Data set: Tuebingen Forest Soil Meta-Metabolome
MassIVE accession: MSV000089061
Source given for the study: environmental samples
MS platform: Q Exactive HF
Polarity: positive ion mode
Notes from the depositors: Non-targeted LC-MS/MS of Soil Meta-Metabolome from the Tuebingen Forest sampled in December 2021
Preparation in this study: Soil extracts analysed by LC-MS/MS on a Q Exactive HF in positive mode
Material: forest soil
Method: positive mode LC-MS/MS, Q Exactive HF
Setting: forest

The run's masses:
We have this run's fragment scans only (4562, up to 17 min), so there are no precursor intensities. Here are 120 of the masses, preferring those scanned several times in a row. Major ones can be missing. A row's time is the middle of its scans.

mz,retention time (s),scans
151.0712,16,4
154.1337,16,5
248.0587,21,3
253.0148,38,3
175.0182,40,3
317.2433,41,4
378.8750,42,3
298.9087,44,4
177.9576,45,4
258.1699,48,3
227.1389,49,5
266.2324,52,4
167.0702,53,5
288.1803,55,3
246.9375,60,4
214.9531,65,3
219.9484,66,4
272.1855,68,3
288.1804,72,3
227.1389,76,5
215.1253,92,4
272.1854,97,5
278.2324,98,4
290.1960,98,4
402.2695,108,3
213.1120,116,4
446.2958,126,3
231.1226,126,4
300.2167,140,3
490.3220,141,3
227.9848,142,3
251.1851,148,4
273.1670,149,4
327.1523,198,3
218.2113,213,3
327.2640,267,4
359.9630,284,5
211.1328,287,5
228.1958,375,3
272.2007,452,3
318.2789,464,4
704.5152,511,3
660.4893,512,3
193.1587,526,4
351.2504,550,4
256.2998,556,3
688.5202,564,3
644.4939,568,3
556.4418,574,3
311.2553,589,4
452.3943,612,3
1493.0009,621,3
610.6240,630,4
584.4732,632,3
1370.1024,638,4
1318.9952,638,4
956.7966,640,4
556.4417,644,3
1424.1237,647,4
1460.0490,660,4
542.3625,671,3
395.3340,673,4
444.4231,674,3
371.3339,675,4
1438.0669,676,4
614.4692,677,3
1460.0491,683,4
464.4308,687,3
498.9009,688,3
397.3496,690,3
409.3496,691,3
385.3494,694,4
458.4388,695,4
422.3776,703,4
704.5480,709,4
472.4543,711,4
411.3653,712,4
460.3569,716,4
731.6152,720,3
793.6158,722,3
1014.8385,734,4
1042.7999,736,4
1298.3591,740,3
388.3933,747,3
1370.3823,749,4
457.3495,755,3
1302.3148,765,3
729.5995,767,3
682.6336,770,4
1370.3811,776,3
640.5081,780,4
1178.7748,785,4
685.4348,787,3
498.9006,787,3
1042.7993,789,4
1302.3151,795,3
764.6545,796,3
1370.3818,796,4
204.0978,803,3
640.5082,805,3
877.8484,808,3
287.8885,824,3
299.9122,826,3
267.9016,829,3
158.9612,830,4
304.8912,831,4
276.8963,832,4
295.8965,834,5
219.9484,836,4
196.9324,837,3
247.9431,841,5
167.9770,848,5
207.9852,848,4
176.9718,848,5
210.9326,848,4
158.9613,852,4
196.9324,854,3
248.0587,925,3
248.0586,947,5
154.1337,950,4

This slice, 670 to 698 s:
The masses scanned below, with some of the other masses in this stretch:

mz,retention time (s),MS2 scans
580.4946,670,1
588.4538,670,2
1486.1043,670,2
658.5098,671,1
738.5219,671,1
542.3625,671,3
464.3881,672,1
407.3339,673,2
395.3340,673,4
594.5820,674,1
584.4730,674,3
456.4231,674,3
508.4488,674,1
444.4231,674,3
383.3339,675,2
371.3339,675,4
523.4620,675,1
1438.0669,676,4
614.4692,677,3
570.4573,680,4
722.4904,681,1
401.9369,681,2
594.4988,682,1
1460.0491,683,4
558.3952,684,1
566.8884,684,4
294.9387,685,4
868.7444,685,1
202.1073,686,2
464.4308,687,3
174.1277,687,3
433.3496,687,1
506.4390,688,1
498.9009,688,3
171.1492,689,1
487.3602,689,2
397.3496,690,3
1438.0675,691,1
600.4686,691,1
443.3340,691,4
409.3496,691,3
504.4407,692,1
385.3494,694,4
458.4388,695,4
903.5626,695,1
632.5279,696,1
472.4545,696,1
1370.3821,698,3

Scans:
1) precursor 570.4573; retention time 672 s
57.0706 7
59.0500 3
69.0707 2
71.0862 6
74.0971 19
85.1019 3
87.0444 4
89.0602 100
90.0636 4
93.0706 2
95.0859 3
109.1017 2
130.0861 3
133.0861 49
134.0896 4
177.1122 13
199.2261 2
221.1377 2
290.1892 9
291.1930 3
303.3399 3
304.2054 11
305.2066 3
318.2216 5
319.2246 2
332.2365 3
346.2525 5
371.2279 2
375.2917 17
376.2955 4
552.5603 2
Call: Best ion formula, uncertain: C29H64NO9+. Confidence 0.83. Likely class: Organooxygen compounds.
Candidates for C29H60O9 [M+NH4]+, with the chance of each: CCCCCCCCCCCCCOCCOCCOCCOCCOCCOCCOCCOCCO, p=19% | other, p=81%
Annotated peaks: 57.0706 C4H9+ | 71.0862 C5H11+ | 87.0444 C4H7O2+ | 89.0602 C4H9O2+ | 133.0861 C6H13O3+ | 177.1122 C8H17O4+

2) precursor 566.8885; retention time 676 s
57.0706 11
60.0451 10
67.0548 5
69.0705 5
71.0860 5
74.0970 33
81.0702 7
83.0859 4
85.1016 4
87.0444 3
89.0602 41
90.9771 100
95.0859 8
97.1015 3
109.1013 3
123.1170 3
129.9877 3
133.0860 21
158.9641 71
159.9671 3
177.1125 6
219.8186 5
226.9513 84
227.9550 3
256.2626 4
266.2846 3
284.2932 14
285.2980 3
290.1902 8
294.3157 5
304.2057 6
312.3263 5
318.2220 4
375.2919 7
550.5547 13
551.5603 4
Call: Likely salt cluster ion. This scan alone may not settle the call. Confidence 0.78.

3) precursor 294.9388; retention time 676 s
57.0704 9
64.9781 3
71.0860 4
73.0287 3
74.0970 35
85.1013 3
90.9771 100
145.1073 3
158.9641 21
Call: Likely salt cluster ion. Confidence 0.80.

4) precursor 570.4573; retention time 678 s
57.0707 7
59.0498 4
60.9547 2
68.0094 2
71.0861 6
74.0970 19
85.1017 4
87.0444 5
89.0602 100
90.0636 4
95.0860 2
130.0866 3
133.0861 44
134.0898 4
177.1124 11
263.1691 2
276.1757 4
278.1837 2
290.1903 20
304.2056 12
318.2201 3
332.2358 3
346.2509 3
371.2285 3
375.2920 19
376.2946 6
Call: Best ion formula, uncertain: C29H64NO9+. Confidence 0.66.
Candidates for C29H60O9 [M+NH4]+, with the chance of each: CCCCCCCCCCCCCOCCOCCOCCOCCOCCOCCOCCOCCO, p=6% | CCCCCCCCCCCCOCC(C)OCCOCCOCCOCCOCCOCCOCCO, p=4% | other, p=90%
Annotated peaks: 57.0707 C4H9+ | 71.0861 C5H11+ | 87.0444 C4H7O2+ | 89.0602 C4H9O2+ | 133.0861 C6H13O3+ | 177.1124 C8H17O4+

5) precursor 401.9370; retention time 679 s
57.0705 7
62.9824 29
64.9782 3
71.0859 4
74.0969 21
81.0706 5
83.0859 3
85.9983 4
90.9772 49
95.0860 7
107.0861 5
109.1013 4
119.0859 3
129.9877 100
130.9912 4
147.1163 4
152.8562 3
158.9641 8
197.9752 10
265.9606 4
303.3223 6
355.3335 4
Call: Likely inorganic or metal-containing ion. Confidence 0.80.

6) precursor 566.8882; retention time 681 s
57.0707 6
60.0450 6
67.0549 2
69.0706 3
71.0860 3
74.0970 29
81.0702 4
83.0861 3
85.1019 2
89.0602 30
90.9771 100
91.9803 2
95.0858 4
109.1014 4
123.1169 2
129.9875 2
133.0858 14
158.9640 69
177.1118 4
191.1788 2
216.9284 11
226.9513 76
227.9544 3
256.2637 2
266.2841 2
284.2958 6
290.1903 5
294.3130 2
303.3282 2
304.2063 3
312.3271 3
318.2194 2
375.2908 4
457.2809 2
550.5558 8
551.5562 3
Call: Likely salt cluster ion. Confidence 0.80.

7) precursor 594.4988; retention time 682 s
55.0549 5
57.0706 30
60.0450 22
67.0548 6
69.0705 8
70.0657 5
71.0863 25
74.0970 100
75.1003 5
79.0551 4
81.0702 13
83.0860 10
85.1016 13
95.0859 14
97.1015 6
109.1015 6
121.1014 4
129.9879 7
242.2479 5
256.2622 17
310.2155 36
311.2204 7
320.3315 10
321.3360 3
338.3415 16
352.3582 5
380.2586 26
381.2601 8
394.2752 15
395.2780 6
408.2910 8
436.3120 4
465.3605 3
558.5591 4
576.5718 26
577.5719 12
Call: Fragments with one fitting formula: 109.1015 C8H13+, 97.1015 C7H13+, 95.0859 C7H11+, 85.1016 C6H13+, 83.0860 C6H11+, 81.0702 C6H9+, 74.0970 C4H12N+, 70.0657 C4H8N+, 69.0705 C5H9+, 67.0548 C5H7+, 60.0450 C2H6NO+. Formula: undetermined. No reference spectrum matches.

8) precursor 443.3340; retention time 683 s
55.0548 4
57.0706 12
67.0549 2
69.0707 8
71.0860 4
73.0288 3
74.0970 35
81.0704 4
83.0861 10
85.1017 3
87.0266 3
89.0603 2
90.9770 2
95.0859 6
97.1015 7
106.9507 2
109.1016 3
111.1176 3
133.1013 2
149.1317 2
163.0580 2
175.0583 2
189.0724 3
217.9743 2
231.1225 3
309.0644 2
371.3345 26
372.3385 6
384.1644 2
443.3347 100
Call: The ion is C23H48NaO6+. This ion alone may not settle the call.

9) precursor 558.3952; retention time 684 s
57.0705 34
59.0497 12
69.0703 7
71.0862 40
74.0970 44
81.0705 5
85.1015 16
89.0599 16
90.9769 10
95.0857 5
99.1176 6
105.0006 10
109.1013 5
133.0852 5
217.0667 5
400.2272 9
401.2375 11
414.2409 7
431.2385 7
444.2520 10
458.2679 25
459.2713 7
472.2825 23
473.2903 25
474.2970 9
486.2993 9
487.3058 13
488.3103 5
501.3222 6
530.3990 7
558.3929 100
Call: Fragments with one fitting formula: 109.1013 C8H13+, 99.1176 C7H15+, 95.0857 C7H11+, 89.0599 C4H9O2+, 85.1015 C6H13+, 81.0705 C6H9+, 74.0970 C4H12N+, 71.0862 C5H11+, 69.0703 C5H9+, 59.0497 C3H7O+. Formula: undetermined. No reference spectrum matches.

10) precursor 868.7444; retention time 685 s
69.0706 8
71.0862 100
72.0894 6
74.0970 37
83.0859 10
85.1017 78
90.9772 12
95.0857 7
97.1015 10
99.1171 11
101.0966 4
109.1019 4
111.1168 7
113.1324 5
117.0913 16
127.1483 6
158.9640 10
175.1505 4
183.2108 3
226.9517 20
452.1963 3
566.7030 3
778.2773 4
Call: Fragments with one fitting formula: 127.1483 C9H19+, 117.0913 C6H13O2+, 111.1168 C8H15+, 99.1171 C7H15+, 97.1015 C7H13+, 95.0857 C7H11+, 85.1017 C6H13+, 83.0859 C6H11+, 74.0970 C4H12N+, 71.0862 C5H11+. Formula: undetermined. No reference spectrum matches.

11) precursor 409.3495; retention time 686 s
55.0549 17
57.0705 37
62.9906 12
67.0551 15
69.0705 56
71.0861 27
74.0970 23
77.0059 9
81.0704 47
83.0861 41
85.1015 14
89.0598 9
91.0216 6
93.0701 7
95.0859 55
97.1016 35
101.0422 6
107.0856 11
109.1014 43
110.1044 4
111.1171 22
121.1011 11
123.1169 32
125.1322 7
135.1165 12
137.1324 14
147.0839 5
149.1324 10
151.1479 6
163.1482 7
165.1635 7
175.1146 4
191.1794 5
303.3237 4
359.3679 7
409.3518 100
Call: Fragments with one fitting formula: 163.1482 C12H19+, 149.1324 C11H17+, 137.1324 C10H17+, 123.1169 C9H15+, 121.1011 C9H13+, 111.1171 C8H15+, 109.1014 C8H13+, 107.0856 C8H11+, 97.1016 C7H13+, 95.0859 C7H11+, 93.0701 C7H9+, 89.0598 C4H9O2+, 85.1015 C6H13+, 83.0861 C6H11+, 81.0704 C6H9+, 74.0970 C4H12N+, 71.0861 C5H11+, 69.0705 C5H9+. Formula: undetermined. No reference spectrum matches.

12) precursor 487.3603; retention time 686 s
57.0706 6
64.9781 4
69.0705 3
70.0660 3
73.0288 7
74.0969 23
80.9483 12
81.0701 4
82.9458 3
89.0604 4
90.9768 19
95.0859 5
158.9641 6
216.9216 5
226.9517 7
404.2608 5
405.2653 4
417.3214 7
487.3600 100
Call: Fragments with one fitting formula: 95.0859 C7H11+, 89.0604 C4H9O2+, 81.0701 C6H9+, 74.0969 C4H12N+, 73.0288 C3H5O2+, 69.0705 C5H9+. Formula: undetermined. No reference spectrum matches.

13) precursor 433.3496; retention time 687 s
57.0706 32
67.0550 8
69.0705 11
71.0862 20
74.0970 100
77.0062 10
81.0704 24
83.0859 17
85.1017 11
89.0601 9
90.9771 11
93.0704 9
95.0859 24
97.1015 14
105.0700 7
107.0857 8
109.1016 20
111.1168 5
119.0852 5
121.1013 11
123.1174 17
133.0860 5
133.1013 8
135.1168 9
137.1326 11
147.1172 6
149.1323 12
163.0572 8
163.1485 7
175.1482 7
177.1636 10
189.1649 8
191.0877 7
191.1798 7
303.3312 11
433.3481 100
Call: Fragments with one fitting formula: 163.1485 C12H19+, 147.1172 C11H15+, 137.1326 C10H17+, 135.1168 C10H15+, 133.1013 C10H13+, 133.0860 C6H13O3+, 123.1174 C9H15+, 121.1013 C9H13+, 111.1168 C8H15+, 109.1016 C8H13+, 107.0857 C8H11+, 105.0700 C8H9+, 97.1015 C7H13+, 95.0859 C7H11+, 93.0704 C7H9+, 89.0601 C4H9O2+, 85.1017 C6H13+, 83.0859 C6H11+, 81.0704 C6H9+, 74.0970 C4H12N+, 71.0862 C5H11+, 69.0705 C5H9+. Formula: undetermined. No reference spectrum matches.

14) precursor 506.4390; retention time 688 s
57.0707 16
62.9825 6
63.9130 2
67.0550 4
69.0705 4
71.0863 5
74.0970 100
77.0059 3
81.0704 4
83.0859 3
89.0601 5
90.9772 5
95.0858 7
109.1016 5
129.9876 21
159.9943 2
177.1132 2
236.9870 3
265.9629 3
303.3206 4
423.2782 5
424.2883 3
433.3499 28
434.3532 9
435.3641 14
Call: Fragments with one fitting formula: 95.0858 C7H11+, 74.0970 C4H12N+. Formula: undetermined. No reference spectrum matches.

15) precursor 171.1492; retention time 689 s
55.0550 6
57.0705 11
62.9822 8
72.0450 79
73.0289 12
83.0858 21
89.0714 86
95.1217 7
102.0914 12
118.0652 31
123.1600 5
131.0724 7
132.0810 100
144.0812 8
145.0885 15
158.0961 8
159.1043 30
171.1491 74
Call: Likely formula C9H18N2O ([M+H]+, ion C9H19N2O+). Confidence 0.81.
Candidates for C9H18N2O [M+H]+, with the chance of each: 3-Cyclohexyl-1,1-dimethylurea, CN(C)C(=O)NC1CCCCC1, p=16% | other, p=84%
Annotated peaks: 55.0550 C4H7+ | 57.0705 C4H9+ | 72.0450 C3H6NO+ (C6H13N lost) | 83.0858 C6H11+ (C3H8N2O lost) | 89.0714 C3H9N2O+ (C6H10 lost) | 102.0914 C5H12NO+ (C4H7N lost) | 171.1491 C9H19N2O+ (precursor)

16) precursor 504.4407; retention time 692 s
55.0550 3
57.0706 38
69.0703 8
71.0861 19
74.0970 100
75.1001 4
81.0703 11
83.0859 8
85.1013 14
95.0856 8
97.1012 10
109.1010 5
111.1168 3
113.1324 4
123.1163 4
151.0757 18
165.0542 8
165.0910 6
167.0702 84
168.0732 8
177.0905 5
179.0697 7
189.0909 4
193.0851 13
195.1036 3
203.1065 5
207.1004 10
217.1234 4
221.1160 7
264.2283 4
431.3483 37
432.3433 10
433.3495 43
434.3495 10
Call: Best ion formula, uncertain: C32H58NO3+. Confidence 0.81.
Annotated peaks: 57.0706 C4H9+ | 69.0703 C5H9+ | 71.0861 C5H11+ | 74.0970 C4H12N+ | 81.0703 C6H9+ | 83.0859 C6H11+ | 85.1013 C6H13+ | 95.0856 C7H11+ | 97.1012 C7H13+ | 109.1010 C8H13+ | 151.0757 C9H11O2+ | 165.0542 C9H9O3+ | 165.0910 C10H13O2+ | 167.0702 C9H11O3+ | 203.1065 C13H15O2+

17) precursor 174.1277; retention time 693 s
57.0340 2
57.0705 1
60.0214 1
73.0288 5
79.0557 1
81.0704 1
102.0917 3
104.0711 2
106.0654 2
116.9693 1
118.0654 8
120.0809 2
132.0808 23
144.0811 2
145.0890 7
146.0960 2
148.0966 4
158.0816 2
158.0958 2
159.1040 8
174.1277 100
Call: Likely formula C12H15N ([M+H]+, ion C12H16N+). Confidence 0.95.
Candidates for C12H15N [M+H]+, with the chance of each: 2,2,4-Trimethyl-1,2-dihydroquinoline, CC1=CC(C)(C)Nc2ccccc21, p=43% | other, p=57%
Annotated peaks: 57.0705 C4H9+ | 81.0704 C6H9+ (C6H7N lost) | 106.0654 C7H8N+ (C5H8 lost) | 118.0654 C8H8N+ (C4H8 lost) | 120.0809 C8H10N+ (C4H6 lost) | 132.0808 C9H10N+ (C3H6 lost) | 144.0811 C10H10N+ (C2H6 lost) | 145.0890 C10H11N+• | 146.0960 C10H12N+ (C2H4 lost) | 159.1040 C11H13N+• | 174.1277 C12H16N+ (precursor)

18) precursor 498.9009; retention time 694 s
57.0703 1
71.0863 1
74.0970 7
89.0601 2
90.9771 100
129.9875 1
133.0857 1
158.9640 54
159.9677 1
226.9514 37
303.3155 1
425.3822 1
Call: Likely salt cluster ion. Confidence 0.96.

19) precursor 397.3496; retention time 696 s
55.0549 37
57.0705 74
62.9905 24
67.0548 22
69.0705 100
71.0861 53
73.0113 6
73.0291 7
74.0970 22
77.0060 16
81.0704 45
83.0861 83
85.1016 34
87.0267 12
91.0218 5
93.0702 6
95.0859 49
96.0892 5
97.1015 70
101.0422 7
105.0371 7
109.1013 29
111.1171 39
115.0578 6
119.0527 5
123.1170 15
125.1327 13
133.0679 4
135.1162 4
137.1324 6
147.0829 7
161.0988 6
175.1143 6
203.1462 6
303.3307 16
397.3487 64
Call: Fragments with one fitting formula: 125.1327 C9H17+, 123.1170 C9H15+, 111.1171 C8H15+, 109.1013 C8H13+, 97.1015 C7H13+, 95.0859 C7H11+, 93.0702 C7H9+, 85.1016 C6H13+, 83.0861 C6H11+, 81.0704 C6H9+, 74.0970 C4H12N+, 71.0861 C5H11+, 69.0705 C5H9+, 67.0548 C5H7+. Formula: undetermined. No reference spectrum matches.

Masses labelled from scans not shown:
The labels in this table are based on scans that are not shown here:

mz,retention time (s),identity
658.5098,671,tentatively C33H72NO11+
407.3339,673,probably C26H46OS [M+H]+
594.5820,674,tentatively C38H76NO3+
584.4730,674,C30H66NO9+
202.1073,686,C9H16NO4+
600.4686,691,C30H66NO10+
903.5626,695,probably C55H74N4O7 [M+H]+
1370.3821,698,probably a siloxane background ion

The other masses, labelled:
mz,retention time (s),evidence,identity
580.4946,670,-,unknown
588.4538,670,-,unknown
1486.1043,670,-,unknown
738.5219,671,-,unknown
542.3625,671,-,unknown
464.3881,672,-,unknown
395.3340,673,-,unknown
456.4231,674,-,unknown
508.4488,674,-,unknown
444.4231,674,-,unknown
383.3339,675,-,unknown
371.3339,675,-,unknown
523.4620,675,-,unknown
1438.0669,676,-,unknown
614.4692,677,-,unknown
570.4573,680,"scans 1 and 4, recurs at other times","tentatively C29H64NO9+ (perhaps background, or a peak's tail)"
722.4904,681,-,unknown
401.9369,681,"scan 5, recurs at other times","probably an inorganic or metal-containing ion (perhaps background, or a peak's tail)"
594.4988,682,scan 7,unknown
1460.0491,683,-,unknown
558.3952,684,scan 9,unknown
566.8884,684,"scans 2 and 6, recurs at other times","probably a salt cluster ion (perhaps background, or a peak's tail)"
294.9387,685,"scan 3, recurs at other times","probably a salt cluster ion (perhaps background, or a peak's tail)"
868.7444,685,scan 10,unknown
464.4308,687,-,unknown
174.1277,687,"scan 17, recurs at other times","probably C12H15N [M+H]+ (perhaps background, or a peak's tail)"
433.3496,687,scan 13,unknown
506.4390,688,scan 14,unknown
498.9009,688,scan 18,probably a salt cluster ion
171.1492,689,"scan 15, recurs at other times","probably C9H18N2O [M+H]+ (perhaps background, or a peak's tail)"
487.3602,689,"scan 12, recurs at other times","unknown (perhaps background, or a peak's tail)"
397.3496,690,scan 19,unknown
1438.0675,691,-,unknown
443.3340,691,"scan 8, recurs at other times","probably C23H48NaO6+ (perhaps background, or a peak's tail)"
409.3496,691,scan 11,unknown
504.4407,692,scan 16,tentatively C32H58NO3+
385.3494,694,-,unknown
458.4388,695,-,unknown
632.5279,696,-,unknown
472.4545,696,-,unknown